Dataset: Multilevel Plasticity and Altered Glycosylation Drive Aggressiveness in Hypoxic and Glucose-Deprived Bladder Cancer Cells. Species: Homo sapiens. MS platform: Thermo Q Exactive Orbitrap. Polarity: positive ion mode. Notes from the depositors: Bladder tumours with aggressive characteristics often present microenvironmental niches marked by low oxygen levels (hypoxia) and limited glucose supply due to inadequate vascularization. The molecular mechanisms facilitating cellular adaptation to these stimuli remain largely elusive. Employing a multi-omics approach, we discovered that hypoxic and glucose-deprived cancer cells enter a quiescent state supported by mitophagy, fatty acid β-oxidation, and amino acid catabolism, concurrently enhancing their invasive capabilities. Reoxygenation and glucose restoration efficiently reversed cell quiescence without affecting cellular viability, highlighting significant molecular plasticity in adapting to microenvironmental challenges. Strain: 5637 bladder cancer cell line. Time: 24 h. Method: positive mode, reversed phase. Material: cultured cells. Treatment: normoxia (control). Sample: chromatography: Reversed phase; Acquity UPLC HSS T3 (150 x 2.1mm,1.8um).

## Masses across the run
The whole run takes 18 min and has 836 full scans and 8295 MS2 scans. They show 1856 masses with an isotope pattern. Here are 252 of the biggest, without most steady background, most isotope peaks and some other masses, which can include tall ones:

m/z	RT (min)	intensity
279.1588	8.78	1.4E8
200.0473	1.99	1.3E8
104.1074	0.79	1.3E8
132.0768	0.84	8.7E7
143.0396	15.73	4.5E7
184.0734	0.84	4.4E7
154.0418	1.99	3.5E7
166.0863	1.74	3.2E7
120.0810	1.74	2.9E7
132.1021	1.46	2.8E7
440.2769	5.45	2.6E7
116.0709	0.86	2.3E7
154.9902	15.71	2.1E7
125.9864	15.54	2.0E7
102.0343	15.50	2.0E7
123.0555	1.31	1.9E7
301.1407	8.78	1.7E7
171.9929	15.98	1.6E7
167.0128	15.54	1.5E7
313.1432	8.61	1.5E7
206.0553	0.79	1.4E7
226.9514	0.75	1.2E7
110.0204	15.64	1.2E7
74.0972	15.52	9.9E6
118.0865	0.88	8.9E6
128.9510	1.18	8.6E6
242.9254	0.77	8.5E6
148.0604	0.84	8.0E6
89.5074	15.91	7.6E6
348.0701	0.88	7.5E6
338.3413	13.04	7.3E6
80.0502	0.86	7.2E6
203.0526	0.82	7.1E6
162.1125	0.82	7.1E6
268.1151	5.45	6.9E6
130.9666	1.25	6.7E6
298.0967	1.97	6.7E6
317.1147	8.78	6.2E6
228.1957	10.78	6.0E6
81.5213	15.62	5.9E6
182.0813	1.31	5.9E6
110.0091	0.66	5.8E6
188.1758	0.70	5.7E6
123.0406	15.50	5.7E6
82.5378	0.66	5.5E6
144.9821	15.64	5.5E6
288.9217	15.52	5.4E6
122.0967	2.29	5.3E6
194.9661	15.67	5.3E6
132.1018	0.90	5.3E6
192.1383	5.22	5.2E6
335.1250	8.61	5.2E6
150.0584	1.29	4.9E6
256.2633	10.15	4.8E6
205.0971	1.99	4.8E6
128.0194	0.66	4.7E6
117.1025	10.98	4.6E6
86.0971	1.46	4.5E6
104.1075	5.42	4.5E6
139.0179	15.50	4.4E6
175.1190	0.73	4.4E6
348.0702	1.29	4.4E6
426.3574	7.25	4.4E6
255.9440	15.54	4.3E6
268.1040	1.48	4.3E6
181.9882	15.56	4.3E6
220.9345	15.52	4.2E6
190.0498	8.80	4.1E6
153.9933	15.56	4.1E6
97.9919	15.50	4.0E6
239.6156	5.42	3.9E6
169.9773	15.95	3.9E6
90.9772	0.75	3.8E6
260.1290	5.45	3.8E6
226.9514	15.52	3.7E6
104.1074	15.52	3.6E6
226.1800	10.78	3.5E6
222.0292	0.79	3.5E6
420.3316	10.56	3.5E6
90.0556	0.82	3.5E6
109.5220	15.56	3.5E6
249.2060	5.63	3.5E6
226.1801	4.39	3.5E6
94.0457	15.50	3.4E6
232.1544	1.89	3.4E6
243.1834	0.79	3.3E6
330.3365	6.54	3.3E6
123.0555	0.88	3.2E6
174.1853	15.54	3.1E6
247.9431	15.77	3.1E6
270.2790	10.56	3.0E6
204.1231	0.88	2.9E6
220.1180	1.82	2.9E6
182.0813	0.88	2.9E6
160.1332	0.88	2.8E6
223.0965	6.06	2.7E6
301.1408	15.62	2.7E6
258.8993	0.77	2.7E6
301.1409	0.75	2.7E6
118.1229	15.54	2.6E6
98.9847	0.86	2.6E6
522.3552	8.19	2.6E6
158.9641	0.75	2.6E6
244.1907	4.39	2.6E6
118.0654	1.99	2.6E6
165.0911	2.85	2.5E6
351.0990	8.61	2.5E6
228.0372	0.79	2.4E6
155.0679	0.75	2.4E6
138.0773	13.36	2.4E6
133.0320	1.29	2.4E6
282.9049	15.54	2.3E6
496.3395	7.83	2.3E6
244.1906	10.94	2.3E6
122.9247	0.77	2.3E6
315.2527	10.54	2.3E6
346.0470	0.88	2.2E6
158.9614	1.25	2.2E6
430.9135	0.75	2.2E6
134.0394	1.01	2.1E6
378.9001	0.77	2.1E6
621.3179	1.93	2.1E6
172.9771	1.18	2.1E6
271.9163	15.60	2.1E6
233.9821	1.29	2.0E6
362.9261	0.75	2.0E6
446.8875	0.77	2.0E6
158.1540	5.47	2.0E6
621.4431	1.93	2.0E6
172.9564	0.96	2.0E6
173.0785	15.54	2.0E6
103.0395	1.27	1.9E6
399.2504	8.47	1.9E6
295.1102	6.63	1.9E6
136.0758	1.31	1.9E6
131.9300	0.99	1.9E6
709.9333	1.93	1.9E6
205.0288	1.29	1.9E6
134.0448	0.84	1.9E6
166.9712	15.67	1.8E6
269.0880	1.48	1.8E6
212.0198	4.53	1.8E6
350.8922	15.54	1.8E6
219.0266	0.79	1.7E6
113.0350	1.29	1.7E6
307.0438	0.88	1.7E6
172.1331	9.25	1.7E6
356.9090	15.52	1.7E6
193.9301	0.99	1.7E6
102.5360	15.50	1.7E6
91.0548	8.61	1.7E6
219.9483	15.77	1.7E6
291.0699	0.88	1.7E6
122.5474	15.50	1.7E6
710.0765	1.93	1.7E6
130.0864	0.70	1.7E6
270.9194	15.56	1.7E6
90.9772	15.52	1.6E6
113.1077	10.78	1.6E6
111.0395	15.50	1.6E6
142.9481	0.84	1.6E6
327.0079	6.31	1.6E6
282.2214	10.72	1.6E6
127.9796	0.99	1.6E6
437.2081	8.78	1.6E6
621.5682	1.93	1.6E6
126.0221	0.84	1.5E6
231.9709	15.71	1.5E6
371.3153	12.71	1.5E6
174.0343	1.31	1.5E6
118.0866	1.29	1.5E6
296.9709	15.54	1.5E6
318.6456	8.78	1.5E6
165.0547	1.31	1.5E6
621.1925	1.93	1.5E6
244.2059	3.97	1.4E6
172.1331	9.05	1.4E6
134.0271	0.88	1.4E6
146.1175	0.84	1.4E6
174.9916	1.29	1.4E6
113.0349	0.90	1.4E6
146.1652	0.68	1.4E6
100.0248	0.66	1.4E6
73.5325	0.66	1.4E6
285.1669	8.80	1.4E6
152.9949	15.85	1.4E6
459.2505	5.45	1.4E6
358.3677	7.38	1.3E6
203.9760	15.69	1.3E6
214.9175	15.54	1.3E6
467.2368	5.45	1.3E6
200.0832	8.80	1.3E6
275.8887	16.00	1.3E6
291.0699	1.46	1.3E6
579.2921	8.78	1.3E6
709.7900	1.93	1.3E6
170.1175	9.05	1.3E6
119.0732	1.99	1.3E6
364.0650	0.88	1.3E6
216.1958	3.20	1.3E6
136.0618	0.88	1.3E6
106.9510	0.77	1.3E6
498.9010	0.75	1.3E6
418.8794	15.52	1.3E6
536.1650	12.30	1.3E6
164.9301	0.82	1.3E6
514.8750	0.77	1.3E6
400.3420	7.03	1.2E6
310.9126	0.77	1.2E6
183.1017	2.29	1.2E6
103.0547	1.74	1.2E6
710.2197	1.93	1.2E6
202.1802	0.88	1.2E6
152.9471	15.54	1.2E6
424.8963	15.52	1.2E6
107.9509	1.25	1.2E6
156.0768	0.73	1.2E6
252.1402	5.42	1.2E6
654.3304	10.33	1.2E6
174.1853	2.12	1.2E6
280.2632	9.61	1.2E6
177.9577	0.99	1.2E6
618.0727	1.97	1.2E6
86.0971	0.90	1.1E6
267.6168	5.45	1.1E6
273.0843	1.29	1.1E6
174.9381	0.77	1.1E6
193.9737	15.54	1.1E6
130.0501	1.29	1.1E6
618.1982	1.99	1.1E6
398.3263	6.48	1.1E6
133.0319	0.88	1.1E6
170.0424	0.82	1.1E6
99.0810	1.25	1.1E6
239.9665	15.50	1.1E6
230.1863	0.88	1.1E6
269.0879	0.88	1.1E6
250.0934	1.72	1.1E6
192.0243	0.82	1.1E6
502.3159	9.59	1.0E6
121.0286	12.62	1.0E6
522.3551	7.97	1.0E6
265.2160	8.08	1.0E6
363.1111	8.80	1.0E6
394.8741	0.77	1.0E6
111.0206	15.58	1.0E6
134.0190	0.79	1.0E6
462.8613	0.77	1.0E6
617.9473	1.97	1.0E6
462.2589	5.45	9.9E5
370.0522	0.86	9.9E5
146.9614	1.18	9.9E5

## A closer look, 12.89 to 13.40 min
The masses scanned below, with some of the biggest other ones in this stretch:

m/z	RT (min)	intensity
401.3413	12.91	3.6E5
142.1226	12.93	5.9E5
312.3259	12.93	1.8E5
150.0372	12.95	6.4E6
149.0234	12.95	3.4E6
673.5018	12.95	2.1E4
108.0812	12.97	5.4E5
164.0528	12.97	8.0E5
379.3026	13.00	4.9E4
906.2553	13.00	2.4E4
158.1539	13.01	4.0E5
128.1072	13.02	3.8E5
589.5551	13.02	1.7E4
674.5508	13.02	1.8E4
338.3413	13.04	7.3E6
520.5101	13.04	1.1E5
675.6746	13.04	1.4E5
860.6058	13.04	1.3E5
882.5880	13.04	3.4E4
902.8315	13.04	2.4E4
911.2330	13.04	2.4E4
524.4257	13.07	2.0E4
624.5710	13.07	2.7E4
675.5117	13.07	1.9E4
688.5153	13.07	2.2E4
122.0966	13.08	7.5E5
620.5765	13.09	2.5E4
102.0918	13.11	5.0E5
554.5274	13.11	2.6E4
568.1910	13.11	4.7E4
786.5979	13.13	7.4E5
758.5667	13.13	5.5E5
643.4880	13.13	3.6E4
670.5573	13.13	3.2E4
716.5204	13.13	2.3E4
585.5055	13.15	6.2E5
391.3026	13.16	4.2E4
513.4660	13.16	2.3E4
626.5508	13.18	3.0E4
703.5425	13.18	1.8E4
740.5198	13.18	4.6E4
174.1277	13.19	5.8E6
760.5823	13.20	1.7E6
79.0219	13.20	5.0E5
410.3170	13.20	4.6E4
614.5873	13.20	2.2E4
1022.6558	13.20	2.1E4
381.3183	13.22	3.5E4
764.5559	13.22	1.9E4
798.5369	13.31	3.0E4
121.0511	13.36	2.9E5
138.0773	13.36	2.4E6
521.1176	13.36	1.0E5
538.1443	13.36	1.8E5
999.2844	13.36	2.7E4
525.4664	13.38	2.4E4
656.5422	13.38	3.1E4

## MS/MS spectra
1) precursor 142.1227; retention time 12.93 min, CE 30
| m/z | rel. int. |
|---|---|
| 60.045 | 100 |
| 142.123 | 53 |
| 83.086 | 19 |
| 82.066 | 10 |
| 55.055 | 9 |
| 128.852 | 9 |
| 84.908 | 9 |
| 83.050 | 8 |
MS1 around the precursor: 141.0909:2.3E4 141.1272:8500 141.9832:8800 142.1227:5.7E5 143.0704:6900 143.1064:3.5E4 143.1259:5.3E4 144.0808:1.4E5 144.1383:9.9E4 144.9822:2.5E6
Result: The ion is C8H16NO+. (p = 1.00)

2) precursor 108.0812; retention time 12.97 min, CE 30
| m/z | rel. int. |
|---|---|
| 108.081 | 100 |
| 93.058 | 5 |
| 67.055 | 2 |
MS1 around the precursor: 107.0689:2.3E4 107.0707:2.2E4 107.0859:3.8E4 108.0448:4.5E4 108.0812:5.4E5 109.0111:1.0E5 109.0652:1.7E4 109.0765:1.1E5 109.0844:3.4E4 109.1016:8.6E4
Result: The ion is C7H10N+. (p = 0.91)

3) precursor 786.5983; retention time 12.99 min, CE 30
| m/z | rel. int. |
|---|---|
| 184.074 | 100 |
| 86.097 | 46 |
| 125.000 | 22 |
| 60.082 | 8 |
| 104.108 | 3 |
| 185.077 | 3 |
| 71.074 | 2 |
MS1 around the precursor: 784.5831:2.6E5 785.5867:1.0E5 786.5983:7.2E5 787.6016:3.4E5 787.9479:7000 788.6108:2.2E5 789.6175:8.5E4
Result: Assigned ions: 184.074 C5H15NO4P+, 125.000 C2H6O4P+, 86.097 C5H12N+, 60.082 C3H10N+. PC 36:2, C44H84NO8P, [M+H]+; phosphatidylcholine by its class-specific fragments. Sum composition; the individual chains are not resolved.

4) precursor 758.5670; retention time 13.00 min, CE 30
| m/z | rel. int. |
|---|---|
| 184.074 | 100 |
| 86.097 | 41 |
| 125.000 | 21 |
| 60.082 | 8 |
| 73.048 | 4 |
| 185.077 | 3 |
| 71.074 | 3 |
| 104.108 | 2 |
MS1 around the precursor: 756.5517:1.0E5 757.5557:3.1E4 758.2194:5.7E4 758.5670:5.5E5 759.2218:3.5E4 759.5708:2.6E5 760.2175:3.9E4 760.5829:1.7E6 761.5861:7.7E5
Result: Peaks explained: 184.074 C5H15NO4P+, 86.097 C5H12N+. phosphatidylcholine; PC 34:2; C42H80NO8P; [M+H]+. Sum composition; the individual chains are not resolved.

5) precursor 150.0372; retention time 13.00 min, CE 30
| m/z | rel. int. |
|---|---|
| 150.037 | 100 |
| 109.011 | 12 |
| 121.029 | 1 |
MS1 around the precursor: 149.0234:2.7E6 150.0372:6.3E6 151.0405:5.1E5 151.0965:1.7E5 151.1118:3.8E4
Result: The ion is C8H8NS+. (p = 1.00) Class: Benzothiazoles.

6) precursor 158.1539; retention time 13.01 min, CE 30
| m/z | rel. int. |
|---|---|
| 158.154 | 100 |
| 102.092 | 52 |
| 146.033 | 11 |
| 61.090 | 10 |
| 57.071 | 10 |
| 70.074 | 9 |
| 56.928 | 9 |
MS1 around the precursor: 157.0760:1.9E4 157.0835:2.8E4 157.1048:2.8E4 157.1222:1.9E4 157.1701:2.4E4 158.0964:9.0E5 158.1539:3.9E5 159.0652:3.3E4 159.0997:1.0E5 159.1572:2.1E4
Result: Peaks explained: 102.092 C5H12NO+, 57.071 C4H9+. The ion is C9H20NO+. (p = 0.93).
Structure candidates for C9H19NO [M+H]+, most likely first:
- N,N-dibutylformamide, CCCCN(C=O)CCCC 0.33
- N-tert-butyl-2,2-dimethylpropanamide, CC(C)(C)NC(=O)C(C)(C)C 0.05
- something else 0.62

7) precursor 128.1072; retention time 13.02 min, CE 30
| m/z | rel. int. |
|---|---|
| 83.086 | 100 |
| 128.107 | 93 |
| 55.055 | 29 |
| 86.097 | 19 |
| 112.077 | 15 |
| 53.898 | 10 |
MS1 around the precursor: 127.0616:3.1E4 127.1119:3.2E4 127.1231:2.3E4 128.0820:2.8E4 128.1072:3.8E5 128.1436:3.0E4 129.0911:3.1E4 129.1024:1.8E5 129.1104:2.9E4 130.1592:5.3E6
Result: Fragments: 83.086 C6H11+, 55.055 C4H7+. The ion is C7H14NO+. (p = 1.00).
Structure candidates for C7H13NO [M+H]+, most likely first:
- N-Cyclohexylformamide, O=CNC1CCCCC1 0.47
- Cyclohexanecarboxamide, NC(=O)C1CCCCC1 0.09
- something else 0.44

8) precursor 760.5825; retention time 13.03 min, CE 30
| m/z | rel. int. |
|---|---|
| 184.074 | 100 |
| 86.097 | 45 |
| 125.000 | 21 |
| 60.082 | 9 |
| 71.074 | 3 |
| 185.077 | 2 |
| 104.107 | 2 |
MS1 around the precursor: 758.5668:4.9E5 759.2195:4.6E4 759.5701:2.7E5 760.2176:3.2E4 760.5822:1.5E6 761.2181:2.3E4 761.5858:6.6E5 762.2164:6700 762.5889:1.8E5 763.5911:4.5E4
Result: Fragment formulas: 184.074 C5H15NO4P+, 86.097 C5H12N+. PC 34:1, C42H82NO8P, [M+H]+; phosphatidylcholine by its class-specific fragments.

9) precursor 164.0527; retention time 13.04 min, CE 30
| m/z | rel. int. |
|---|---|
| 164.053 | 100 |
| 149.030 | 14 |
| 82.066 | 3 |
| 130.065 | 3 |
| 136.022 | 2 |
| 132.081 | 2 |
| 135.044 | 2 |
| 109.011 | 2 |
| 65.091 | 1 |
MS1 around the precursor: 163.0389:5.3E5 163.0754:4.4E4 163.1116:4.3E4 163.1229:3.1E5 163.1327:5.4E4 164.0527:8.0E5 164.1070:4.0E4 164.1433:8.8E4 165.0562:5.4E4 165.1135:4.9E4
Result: Fragments: 136.022 C7H6NS+, 132.081 C9H10N+, 130.065 C9H8N+, 82.066 C5H8N+. C9H10NS+; most likely C9H9NS as [M+H]+. No structure assigned. (p = 0.86).
Structure candidates for C9H9NS [M+H]+, most likely first:
- 2-ethyl-1,3-benzothiazole, CCc1nc2ccccc2s1 0.21
- something else 0.79

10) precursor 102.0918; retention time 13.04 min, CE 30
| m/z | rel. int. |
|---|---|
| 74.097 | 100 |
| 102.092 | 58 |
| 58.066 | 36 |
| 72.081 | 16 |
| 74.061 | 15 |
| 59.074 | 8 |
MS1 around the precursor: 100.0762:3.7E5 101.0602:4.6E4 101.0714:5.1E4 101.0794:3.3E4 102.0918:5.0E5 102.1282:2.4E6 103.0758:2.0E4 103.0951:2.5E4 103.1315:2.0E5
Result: Fragment formulas: 74.097 C4H12N+, 58.066 C3H8N+. The ion is C5H12NO+. (p = 0.94)

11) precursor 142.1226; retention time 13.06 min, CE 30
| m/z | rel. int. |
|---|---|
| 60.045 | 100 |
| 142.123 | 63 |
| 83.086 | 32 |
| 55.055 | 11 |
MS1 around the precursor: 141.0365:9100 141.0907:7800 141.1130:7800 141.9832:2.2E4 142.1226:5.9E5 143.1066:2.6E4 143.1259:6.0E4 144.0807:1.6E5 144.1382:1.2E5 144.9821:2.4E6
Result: C8H16NO+; most likely C8H15NO as [M+H]+. No structure assigned. (p = 0.92).
Structure candidates for C8H15NO [M+H]+, most likely first:
- N-Cyclohexylacetamide, CC(=O)NC1CCCCC1 0.47
- something else 0.53

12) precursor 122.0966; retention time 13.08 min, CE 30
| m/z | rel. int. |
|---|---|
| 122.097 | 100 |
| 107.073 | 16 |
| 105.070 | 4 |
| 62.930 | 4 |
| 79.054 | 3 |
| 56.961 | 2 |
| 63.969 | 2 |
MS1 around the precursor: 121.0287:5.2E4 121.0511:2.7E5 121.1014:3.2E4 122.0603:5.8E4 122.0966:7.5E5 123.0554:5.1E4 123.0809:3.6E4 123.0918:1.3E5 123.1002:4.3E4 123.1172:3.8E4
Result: Peaks explained: 105.070 C8H9+, 79.054 C6H7+. C8H12N+; most likely C8H11N as [M+H]+. No structure assigned. (p = 0.94). Class: Benzene and substituted derivatives.
Structure candidates for C8H11N [M+H]+, most likely first:
- 2,5-Xylidine, Cc1ccc(C)c(N)c1 0.29
- 2,3-Xylidine, Cc1cccc(N)c1C 0.11
- 2,6-Xylidine, Cc1cccc(C)c1N 0.08
- 3,5-Xylidine, Cc1cc(C)cc(N)c1 0.06
- 2,4-Dimethylaniline, Cc1ccc(N)c(C)c1 0.05
- something else 0.41

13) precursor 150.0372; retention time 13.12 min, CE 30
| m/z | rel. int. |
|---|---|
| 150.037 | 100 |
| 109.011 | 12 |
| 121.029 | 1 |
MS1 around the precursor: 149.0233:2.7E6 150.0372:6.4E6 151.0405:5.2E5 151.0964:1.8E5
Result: The ion is C8H8NS+. (p = 1.00) Class: Benzothiazoles.

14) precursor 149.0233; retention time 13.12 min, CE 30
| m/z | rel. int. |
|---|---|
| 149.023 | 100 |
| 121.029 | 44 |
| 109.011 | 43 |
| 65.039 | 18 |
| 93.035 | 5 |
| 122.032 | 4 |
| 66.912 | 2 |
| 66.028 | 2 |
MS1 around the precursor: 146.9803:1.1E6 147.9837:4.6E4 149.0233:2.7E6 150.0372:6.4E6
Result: Peaks explained: 121.029 C7H5O2+, 93.035 C6H5O+, 65.039 C5H5+. The ion is C8H5O3+. (p = 1.00)

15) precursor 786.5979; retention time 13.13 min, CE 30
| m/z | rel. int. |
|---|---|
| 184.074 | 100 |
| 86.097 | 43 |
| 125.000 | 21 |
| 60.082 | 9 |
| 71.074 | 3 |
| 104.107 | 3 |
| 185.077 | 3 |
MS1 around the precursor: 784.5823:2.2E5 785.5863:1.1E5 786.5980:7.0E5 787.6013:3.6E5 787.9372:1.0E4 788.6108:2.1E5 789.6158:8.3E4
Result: Peaks explained: 184.074 C5H15NO4P+, 125.000 C2H6O4P+, 86.097 C5H12N+, 60.082 C3H10N+. Lipid: PC 36:2 (C44H84NO8P, [M+H]+).

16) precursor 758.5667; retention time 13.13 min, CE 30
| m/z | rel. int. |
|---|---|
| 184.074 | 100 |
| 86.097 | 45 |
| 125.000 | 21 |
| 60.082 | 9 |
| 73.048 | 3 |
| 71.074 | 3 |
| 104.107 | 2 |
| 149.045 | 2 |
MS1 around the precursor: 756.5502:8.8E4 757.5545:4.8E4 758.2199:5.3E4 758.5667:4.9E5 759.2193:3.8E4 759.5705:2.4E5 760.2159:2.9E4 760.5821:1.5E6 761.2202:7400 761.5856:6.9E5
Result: Assigned product ions: 184.074 C5H15NO4P+, 125.000 C2H6O4P+, 86.097 C5H12N+. Lipid: PC 34:2 (C42H80NO8P, [M+H]+). Sum composition; the individual chains are not resolved.

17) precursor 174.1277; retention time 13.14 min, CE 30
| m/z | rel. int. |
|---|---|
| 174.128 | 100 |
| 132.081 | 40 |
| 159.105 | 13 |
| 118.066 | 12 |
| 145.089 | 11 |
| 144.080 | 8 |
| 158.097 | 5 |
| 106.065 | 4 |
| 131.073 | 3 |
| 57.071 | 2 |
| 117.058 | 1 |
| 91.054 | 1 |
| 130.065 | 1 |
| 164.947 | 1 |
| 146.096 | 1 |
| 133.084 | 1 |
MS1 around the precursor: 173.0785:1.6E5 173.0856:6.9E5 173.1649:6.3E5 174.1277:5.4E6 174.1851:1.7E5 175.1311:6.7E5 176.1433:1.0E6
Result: Level 2: 2,2,4-Trimethyl-1,2-dihydroquinoline | C12H15N | [M+H]+ | CC1=CC(C)(C)Nc2ccccc21 Stereochemistry is not determined. Class: Organoheterocyclic compounds > Quinolines and derivatives.

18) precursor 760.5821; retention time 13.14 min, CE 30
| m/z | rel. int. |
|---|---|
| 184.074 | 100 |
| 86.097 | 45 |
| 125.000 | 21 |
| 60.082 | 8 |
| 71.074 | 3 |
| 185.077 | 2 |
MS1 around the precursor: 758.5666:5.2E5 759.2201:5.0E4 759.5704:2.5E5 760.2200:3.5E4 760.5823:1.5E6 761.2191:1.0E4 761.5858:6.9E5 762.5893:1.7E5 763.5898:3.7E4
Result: Lipid: PC 34:1 (C42H82NO8P, [M+H]+). Sum composition; the individual chains are not resolved.

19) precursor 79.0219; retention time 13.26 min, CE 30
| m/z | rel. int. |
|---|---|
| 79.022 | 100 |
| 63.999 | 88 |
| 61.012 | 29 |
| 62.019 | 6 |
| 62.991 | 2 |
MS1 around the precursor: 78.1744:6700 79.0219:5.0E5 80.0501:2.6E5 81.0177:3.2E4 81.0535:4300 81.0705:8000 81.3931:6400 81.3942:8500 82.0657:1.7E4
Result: Precursor loses H2O to 61.012. Ion formula probably C2H7OS+. (p = 0.90).
Structure candidates for C2H6OS [M+H]+, most likely first:
- Dimethyl sulfoxide, C[S+](C)[O-] 0.41
- 2-Mercaptoethanol, OCCS 0.04
- something else 0.55

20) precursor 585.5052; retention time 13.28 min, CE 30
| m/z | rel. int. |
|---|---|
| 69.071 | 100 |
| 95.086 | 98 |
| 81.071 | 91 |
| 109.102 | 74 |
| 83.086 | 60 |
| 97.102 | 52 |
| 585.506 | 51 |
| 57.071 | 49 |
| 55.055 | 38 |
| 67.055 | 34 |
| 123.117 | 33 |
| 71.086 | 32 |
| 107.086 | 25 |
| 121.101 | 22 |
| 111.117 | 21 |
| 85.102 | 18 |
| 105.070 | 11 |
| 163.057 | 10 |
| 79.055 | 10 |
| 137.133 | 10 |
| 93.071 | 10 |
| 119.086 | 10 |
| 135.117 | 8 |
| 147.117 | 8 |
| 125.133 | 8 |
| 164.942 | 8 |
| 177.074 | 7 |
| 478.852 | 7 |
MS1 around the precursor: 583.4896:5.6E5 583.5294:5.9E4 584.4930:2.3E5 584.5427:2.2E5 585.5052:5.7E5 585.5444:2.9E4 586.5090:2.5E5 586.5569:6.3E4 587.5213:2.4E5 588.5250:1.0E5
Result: Fragments with one fitting formula: 109.102 C8H13+, 95.086 C7H11+, 83.086 C6H11+, 81.071 C6H9+, 69.071 C5H9+. Candidate ion formulas, none certain: C42H65O+ 0.12. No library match.

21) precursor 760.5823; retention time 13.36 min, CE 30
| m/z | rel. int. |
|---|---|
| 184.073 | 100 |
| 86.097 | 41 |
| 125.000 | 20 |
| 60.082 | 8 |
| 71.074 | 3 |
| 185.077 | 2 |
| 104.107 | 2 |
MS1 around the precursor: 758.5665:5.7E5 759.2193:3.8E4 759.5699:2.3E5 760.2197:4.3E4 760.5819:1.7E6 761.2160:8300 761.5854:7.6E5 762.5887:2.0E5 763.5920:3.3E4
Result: Fragment formulas: 184.073 C5H15NO4P+, 125.000 C2H6O4P+, 86.097 C5H12N+. phosphatidylcholine; PC 34:1; C42H82NO8P; [M+H]+.

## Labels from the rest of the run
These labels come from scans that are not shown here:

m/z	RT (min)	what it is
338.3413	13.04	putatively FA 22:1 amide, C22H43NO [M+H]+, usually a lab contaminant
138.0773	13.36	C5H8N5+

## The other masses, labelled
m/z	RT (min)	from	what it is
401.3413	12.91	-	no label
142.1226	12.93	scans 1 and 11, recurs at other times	probably C8H15NO [M+H]+ (perhaps background, or a peak's tail)
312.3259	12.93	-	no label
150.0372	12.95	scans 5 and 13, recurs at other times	C8H8NS+ (perhaps background, or a peak's tail)
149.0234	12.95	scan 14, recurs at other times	C8H5O3+ (perhaps background, or a peak's tail)
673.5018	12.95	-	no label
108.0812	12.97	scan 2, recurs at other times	C7H10N+ (perhaps background, or a peak's tail)
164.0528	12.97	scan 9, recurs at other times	probably C9H9NS [M+H]+ (perhaps background, or a peak's tail)
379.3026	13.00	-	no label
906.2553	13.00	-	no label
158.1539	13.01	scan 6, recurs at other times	C9H20NO+ (perhaps background, or a peak's tail)
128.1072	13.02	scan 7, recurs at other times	C7H14NO+ (perhaps background, or a peak's tail)
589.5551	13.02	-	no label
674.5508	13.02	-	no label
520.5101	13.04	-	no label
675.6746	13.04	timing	probably [2M+H]+ of the molecule that gives 338.3413 (putatively FA 22:1 amide), usually a lab contaminant
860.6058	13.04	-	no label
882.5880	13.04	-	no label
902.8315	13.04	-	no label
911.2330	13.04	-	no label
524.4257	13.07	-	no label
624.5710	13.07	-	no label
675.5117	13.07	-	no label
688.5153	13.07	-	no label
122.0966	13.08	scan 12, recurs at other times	probably C8H11N [M+H]+ (perhaps background, or a peak's tail)
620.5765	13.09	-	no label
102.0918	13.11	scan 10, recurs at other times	C5H12NO+ (perhaps background, or a peak's tail)
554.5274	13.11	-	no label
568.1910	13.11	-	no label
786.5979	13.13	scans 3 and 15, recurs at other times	PC 36:2, C44H84NO8P [M+H]+ (perhaps background, or a peak's tail)
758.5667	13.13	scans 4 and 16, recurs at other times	PC 34:2, C42H80NO8P [M+H]+ (perhaps background, or a peak's tail)
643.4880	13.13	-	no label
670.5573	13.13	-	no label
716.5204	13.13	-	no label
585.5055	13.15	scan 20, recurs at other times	no label (perhaps background, or a peak's tail)
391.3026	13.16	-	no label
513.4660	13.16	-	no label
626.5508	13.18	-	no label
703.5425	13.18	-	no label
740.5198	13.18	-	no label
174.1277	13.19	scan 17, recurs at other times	putatively 2,2,4-Trimethyl-1,2-dihydroquinoline, C12H15N [M+H]+, usually a lab contaminant (perhaps background, or a peak's tail)
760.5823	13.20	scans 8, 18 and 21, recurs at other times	PC 34:1, C42H82NO8P [M+H]+ (perhaps background, or a peak's tail)
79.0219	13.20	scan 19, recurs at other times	tentatively C2H7OS+ (perhaps background, or a peak's tail)
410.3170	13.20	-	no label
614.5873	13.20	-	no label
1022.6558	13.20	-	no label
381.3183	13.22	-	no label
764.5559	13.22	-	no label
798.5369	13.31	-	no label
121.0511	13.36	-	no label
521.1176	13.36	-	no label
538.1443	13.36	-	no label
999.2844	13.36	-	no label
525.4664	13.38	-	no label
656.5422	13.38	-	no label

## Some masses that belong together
- At 13.04 min, 2 masses probably come from one molecule, putatively FA 22:1 amide (C22H43NO), usually a lab contaminant: 338.3413 [M+H]+ and 675.6746 [2M+H]+.